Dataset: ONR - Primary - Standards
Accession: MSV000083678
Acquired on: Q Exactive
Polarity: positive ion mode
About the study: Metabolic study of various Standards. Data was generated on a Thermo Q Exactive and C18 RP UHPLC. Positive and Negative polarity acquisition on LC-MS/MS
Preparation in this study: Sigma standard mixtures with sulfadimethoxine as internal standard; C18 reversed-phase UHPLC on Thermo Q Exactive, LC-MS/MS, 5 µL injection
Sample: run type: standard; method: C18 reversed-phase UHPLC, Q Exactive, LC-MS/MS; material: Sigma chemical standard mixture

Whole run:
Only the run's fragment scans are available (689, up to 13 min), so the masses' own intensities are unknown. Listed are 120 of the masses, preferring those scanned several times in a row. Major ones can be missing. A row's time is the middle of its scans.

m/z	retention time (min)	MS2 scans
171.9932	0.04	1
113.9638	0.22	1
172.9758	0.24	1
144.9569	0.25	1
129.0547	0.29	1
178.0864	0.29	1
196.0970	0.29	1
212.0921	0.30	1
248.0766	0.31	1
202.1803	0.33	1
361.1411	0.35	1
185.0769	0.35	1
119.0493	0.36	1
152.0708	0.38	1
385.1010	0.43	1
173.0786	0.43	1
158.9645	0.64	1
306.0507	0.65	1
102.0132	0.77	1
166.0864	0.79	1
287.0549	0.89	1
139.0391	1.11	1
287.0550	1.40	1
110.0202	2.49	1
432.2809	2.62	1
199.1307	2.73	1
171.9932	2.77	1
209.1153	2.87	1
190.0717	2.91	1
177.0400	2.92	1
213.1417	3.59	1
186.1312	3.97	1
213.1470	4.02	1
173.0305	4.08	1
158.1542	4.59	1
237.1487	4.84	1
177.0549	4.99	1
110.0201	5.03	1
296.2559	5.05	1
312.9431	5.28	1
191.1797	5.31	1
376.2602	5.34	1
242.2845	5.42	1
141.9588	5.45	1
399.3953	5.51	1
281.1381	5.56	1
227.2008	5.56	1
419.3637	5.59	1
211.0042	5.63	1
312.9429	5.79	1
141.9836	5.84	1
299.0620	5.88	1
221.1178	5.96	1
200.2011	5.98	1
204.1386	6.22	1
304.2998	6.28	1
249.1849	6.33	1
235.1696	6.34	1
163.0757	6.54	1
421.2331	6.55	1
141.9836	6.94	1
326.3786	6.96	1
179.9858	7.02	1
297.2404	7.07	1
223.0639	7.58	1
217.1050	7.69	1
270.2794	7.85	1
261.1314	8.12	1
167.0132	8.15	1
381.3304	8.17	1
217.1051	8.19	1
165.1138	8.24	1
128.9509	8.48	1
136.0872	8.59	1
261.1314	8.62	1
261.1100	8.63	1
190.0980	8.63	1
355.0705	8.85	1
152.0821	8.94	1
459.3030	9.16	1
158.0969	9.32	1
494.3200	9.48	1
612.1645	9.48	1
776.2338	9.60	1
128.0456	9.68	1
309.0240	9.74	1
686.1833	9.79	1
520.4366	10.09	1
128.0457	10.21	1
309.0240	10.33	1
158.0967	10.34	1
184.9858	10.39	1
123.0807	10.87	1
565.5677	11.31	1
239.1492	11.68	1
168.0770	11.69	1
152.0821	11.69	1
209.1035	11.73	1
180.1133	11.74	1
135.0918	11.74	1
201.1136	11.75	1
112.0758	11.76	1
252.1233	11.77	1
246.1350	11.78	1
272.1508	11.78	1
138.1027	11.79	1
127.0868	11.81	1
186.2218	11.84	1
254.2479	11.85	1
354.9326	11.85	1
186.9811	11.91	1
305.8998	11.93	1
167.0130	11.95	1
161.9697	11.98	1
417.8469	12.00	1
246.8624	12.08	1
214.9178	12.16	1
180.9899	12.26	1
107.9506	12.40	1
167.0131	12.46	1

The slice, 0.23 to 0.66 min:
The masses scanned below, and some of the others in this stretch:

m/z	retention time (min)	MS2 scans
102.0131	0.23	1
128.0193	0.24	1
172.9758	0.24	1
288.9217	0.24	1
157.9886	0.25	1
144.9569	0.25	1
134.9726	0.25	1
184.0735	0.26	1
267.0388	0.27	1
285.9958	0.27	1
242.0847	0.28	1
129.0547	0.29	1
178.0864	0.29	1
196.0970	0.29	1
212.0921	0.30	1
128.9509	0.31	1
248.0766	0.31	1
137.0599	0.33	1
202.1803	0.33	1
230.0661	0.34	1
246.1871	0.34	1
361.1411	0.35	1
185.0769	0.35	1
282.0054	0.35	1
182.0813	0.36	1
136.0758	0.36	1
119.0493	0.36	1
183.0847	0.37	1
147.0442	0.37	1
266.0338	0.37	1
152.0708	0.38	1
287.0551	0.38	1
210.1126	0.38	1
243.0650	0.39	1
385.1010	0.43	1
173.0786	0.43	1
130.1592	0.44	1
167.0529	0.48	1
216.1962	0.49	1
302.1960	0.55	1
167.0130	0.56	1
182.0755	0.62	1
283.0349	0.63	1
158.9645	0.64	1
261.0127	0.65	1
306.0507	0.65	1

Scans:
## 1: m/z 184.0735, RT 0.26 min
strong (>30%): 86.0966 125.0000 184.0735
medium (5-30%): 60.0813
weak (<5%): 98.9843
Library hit: Phosphocholine; C5H15NO4P; [M]+; C[N+](C)(C)CCOP(=O)(O)O. Belongs to Organic nitrogen compounds / Organonitrogen compounds.
Annotated peaks:
  184.0735 C5H15NO4P+ precursor
  125.0000 C2H6O4P+ (loss of C3H9N)
  98.9843 H4O4P+ (loss of C5H11N)
  86.0966 C5H12N+ (loss of H3PO4)
  60.0813 C3H10N+ protonated trimethylamine

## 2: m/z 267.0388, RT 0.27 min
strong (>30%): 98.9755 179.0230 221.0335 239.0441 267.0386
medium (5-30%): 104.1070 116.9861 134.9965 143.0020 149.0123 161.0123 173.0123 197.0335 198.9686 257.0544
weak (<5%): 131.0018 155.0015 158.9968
Likely metal adduct ion. Confidence 0.75.

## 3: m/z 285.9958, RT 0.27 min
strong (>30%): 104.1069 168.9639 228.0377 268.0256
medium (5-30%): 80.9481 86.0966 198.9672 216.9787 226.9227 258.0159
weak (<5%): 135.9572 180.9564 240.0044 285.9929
Neutral losses: C3H9N to 226.9227. Formula: undetermined. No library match.

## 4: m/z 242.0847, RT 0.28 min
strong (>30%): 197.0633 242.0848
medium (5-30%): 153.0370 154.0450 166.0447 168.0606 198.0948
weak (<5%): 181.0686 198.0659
Neutral losses: CO2 to 198.0948, CH3NO to 197.0633. Candidate ion formulas, none certain: C11H16NO3S+ 0.80. Top candidate: [M+H]+ of C11H15NO3S. Assuming C11H16NO3S+: assigned product ions: 198.0948 C10H16NOS+, 197.0633 C10H13O2S+, 181.0686 C10H13OS+, 153.0370 C8H9OS+. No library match.

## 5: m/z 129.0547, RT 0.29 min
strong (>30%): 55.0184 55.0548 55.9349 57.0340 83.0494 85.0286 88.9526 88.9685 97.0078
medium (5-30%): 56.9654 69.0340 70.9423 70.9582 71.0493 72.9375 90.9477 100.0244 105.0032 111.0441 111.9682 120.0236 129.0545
Ion formula probably C6H9O3+. This spectrum alone may not be enough to confirm it.

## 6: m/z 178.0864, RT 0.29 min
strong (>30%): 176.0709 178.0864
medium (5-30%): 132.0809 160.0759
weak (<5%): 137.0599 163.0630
Composition C10H12NO2+; not identified further.

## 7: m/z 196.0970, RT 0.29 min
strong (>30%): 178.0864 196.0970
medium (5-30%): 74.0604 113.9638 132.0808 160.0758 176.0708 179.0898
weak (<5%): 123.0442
[M+H]+ of C10H13NO3; best candidate, uncertain: N-methyl-4,6,7-trihydroxy-1,2,3,4-tetrahydroisoquinoline, CN1Cc2cc(O)c(O)cc2C(O)C1. Confidence 0.55.
Annotated peaks:
  196.0970 C10H14NO3+ precursor
  178.0864 C10H12NO2+ (loss of H2O)
  160.0758 C10H10NO+ (loss of 2 H2O)
  132.0808 C9H10N+ (loss of CH2O2 + H2O)
  123.0442 C7H7O2+ (loss of C3H7NO)
  74.0604 C3H8NO+
Possible structures for C10H13NO3 [M+H]+ (probability):
  N-methyl-4,6,7-trihydroxy-1,2,3,4-tetrahydroisoquinoline, CN1Cc2cc(O)c(O)cc2C(O)C1 (55%)
  2-methyl-3,4-dihydro-1H-isoquinoline-4,7,8-triol, CN1Cc2c(ccc(O)c2O)C(O)C1 (9%)
  CN1Cc2cc(O)c(O)cc2CC1O (in silico) (3%)
  other (33%)

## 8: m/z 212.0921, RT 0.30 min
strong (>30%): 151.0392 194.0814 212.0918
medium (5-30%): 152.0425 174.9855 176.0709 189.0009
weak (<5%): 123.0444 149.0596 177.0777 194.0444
Likely formula C10H13NO4 ([M+H]+, ion C10H14NO4+). Confidence 0.90.
Annotated peaks:
  212.0918 C10H14NO4+ precursor
  194.0814 C10H12NO3+ (loss of H2O)
  176.0709 C10H10NO2+ (loss of 2 H2O)
  151.0392 C8H7O3+ (loss of C2H7NO)
  149.0596 C9H9O2+ (loss of CH5NO2)
  123.0444 C7H7O2+ (loss of C3H7NO2)
Possible structures for C10H13NO4 [M+H]+ (probability):
  Bryonamide B, COc1cc(C(=O)NCCO)ccc1O (18%)
  2-(2-aminoethoxy)-3-methoxybenzoic acid, COc1cccc(C(=O)O)c1OCCN (5%)
  other (77%)

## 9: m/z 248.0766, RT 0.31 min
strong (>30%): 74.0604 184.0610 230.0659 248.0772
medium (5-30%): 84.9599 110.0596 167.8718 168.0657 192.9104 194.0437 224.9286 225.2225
Ion formula probably C9H14NO7+. Confidence 0.53.
Annotated peaks:
  248.0772 C9H14NO7+ precursor
  230.0659 C9H12NO6+ (loss of H2O)
  184.0610 C8H10NO4+ (loss of CH2O2 + H2O)
  168.0657 C8H10NO3+ (loss of CH4O4)
  110.0596 C6H8NO+
  74.0604 C3H8NO+

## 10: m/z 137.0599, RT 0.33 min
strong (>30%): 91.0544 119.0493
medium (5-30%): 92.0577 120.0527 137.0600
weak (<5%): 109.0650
Composition C8H9O2+; not identified further. Possibly formed in the source. Confidence 1.00.
Annotated peaks:
  137.0600 C8H9O2+ precursor
  119.0493 C8H7O+ (loss of H2O)
  109.0650 C7H9O+ (loss of CO)
  91.0544 C7H7+ (loss of CH2O2)

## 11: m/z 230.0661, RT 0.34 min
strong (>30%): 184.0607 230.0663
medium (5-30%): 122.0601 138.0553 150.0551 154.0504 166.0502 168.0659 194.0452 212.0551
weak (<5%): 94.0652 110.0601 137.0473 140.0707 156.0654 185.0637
Composition C9H12NO6+; not identified further. Confidence 1.00.
Annotated peaks:
  230.0663 C9H12NO6+ precursor
  212.0551 C9H10NO5+ (loss of H2O)
  194.0452 C9H8NO4+ (loss of 2 H2O)
  184.0607 C8H10NO4+ (loss of CH2O2)
  168.0659 C8H10NO3+ (loss of CH2O3)
  166.0502 C8H8NO3+ (loss of CH2O2 + H2O)
  156.0654 C7H10NO3+ (loss of C2H2O3)
  154.0504 C7H8NO3+ (loss of C2H4O3)
  150.0551 C8H8NO2+ (loss of CH4O4)
  140.0707 C7H10NO2+ (loss of C2H2O4)
  138.0553 C7H8NO2+ (loss of C2H4O4)
  122.0601 C7H8NO+
  110.0601 C6H8NO+
  94.0652 C6H8N+

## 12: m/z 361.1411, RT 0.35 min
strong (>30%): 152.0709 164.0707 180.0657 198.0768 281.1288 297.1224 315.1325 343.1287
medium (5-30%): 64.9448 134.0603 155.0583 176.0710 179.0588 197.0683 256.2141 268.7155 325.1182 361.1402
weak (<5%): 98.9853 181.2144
Candidate ion formulas, none certain: C18H21N2O6+ 0.62. Top candidate: [M+H]+ of C18H20N2O6. Assuming C18H21N2O6+: assigned ions: 343.1287 C18H19N2O5+, 325.1182 C18H17N2O4+, 281.1288 C17H17N2O2+, 198.0768 C9H12NO4+, 180.0657 C9H10NO3+, 176.0710 C10H10NO2+, 164.0707 C9H10NO2+, 152.0709 C8H10NO2+, 134.0603 C8H8NO+. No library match.

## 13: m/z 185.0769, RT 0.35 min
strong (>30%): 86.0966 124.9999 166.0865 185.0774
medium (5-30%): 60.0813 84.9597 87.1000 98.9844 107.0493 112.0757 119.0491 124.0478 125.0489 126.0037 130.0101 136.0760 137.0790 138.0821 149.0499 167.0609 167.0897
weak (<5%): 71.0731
Likely Phosphocholine, C[N+](C)(C)CCOP(=O)([O-])O (C5H15NO4P, [M]+). The selected precursor is its M+1 isotope peak. Confidence 0.87.

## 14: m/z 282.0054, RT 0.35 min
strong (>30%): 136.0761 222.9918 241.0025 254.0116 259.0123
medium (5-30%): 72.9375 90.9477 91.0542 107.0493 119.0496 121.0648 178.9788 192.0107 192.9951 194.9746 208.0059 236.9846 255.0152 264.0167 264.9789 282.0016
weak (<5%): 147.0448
Neutral losses: CH3NO to 236.9846, C2H2O3 to 208.0059. Formula: undetermined. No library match.

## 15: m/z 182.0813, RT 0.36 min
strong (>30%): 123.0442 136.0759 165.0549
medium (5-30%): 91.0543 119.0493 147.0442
Level 2: Tyrosine | C9H11NO3 | [M+H]+ | C(c1ccc(O)cc1)C(N)C(=O)O. Belongs to Organic acids and derivatives / Carboxylic acids and derivatives.
Annotated peaks:
  165.0549 C9H9O3+ (loss of NH3)
  147.0442 C9H7O2+ (loss of H2O + NH3)
  136.0759 C8H10NO+ (loss of CH2O2)
  123.0442 C7H7O2+ (loss of C2H5NO)
  119.0493 C8H7O+ (loss of CH5NO2)
  91.0543 C7H7+ (loss of C2H5NO3)

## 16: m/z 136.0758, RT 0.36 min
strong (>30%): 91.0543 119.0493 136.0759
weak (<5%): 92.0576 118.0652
Composition C8H10NO+; not identified further. Possibly formed in the source. Confidence 1.00.
Annotated peaks:
  136.0759 C8H10NO+ precursor
  119.0493 C8H7O+ (loss of NH3)
  118.0652 C8H8N+ (loss of H2O)
  91.0543 C7H7+ (loss of CH3NO)

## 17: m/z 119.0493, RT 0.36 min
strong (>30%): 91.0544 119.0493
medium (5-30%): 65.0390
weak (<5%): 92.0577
Composition C8H7O+; not identified further. Possibly formed in the source. Confidence 1.00.
Annotated peaks:
  119.0493 C8H7O+ precursor
  91.0544 C7H7+ (loss of CO)
  65.0390 C5H5+ (loss of C3H2O)

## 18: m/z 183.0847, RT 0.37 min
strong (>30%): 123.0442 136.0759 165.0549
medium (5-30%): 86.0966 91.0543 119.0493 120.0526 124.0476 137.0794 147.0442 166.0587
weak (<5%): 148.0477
Likely Tyrosine, NC(Cc1ccc(O)cc1)C(=O)O (C9H11NO3, [M+H]+). Confidence 0.86. Class: Carboxylic acids and derivatives. The selected precursor is its M+1 isotope peak.

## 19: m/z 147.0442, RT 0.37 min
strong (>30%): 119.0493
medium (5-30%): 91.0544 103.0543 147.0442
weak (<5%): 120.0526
Composition C9H7O2+; not identified further. Possibly formed in the source. Confidence 1.00.
Annotated peaks:
  147.0442 C9H7O2+ precursor
  119.0493 C8H7O+ (loss of CO)
  103.0543 C8H7+ (loss of CO2)
  91.0544 C7H7+ (loss of C2O2)

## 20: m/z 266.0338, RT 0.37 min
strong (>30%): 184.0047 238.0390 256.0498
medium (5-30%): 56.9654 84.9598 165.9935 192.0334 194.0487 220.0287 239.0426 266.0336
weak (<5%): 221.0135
Probably not a sample metabolite as such: calcium adduct ion, CaC10H12NO5+. Confidence 0.89.

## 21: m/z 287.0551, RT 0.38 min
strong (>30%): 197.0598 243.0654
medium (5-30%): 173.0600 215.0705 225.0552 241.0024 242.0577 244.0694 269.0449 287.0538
Composition C15H11O6+; not identified further. Confidence 1.00.
Annotated peaks:
  287.0538 C15H11O6+ precursor
  269.0449 C15H9O5+ (loss of H2O)
  243.0654 C14H11O4+ (loss of CO2)
  225.0552 C14H9O3+ (loss of CH2O3)
  215.0705 C13H11O3+ (loss of C2O3)
  197.0598 C13H9O2+ (loss of C2H2O4)
  173.0600 C11H9O2+

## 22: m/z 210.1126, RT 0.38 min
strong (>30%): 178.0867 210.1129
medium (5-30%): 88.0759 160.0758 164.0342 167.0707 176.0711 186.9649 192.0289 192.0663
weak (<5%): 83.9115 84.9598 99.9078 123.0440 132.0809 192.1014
Likely formula C11H15NO3 ([M+H]+, ion C11H16NO3+). Confidence 0.72.
Annotated peaks:
  210.1129 C11H16NO3+ precursor
  192.1014 C11H14NO2+ (loss of H2O)
  178.0867 C10H12NO2+ (loss of CH4O)
  176.0711 C10H10NO2+
  167.0707 C9H11O3+ (loss of C2H5N)
  160.0758 C10H10NO+
  132.0809 C9H10N+ (loss of C2H6O3)
  123.0440 C7H7O2+ (loss of C4H9NO)
  88.0759 C4H10NO+
Possible structures for C11H15NO3 [M+H]+ (probability):
  COC(=O)C1=CNCC2C(CO)C=CC12 (13%)
  COC(=O)C1=CNCC2C(CO)=CCC12 (13%)
  other (74%)

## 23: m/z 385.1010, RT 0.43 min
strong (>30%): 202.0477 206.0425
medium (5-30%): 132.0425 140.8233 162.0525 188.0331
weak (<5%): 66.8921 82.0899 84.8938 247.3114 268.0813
Candidate ion formulas, none certain: C17H18N2NaO7+ 0.47. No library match.

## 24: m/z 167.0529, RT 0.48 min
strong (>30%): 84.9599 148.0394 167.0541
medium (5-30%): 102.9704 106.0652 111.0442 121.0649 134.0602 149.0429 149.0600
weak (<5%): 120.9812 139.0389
Formula: undetermined. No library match.

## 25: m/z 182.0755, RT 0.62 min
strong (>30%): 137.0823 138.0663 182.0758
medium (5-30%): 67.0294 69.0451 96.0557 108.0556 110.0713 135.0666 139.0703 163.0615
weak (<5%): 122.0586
Formula: undetermined. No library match.

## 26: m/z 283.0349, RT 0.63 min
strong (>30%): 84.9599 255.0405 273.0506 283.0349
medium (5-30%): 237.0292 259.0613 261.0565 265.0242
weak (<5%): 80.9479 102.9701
Probably not a sample metabolite as such: calcium adduct ion, CaC8H11N4O5+. Confidence 0.64.

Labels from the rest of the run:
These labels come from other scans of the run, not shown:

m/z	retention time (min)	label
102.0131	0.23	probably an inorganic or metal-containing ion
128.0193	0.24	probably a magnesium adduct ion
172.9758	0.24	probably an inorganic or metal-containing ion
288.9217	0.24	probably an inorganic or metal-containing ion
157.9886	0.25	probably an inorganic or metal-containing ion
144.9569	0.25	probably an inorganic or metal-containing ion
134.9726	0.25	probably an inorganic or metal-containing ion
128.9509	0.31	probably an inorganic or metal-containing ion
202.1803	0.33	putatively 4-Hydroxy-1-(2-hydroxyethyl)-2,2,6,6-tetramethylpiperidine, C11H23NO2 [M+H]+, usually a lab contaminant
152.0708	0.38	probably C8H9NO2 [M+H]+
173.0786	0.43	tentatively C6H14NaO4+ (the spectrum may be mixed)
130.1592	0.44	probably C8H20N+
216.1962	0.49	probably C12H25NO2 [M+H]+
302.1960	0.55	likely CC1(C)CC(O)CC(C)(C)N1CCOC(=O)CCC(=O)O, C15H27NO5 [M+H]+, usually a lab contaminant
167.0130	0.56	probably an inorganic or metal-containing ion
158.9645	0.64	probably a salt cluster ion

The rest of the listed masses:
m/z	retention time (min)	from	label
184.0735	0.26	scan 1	putatively Phosphocholine, C5H15NO4P [M]+
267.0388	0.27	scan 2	probably a metal adduct ion
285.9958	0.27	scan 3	unknown
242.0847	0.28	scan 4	unknown
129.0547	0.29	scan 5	tentatively C6H9O3+
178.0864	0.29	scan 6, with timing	probably [M+H-H2O]+ of the molecule that gives 196.0970 (C10H13NO3)
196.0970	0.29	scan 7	tentatively N-methyl-4,6,7-trihydroxy-1,2,3,4-tetrahydroisoquinoline, C10H13NO3 [M+H]+
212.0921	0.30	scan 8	probably C10H13NO4 [M+H]+
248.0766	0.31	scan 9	tentatively C9H14NO7+
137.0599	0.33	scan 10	C8H9O2+
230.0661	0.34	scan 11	C9H12NO6+
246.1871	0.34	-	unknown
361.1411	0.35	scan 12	unknown
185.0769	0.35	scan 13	perhaps an isotope peak of C5H15NO4P+
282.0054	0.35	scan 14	unknown
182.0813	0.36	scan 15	putatively Tyrosine, C9H11NO3 [M+H]+
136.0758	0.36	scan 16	C8H10NO+
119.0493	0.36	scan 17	C8H7O+
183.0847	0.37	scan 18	perhaps an isotope peak of C9H12NO3+
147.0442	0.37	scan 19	C9H7O2+
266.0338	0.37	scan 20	probably a calcium adduct ion
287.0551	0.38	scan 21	C15H11O6+
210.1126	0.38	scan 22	probably C11H15NO3 [M+H]+
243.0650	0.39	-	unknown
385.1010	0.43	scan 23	unknown
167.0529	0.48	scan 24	unknown
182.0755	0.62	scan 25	unknown
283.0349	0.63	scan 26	probably a calcium adduct ion
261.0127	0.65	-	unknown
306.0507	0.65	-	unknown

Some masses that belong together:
- At 0.29 min, 2 masses probably come from one molecule, tentatively N-methyl-4,6,7-trihydroxy-1,2,3,4-tetrahydroisoquinoline (C10H13NO3): 196.0970 [M+H]+ and 178.0864 [M+H-H2O]+.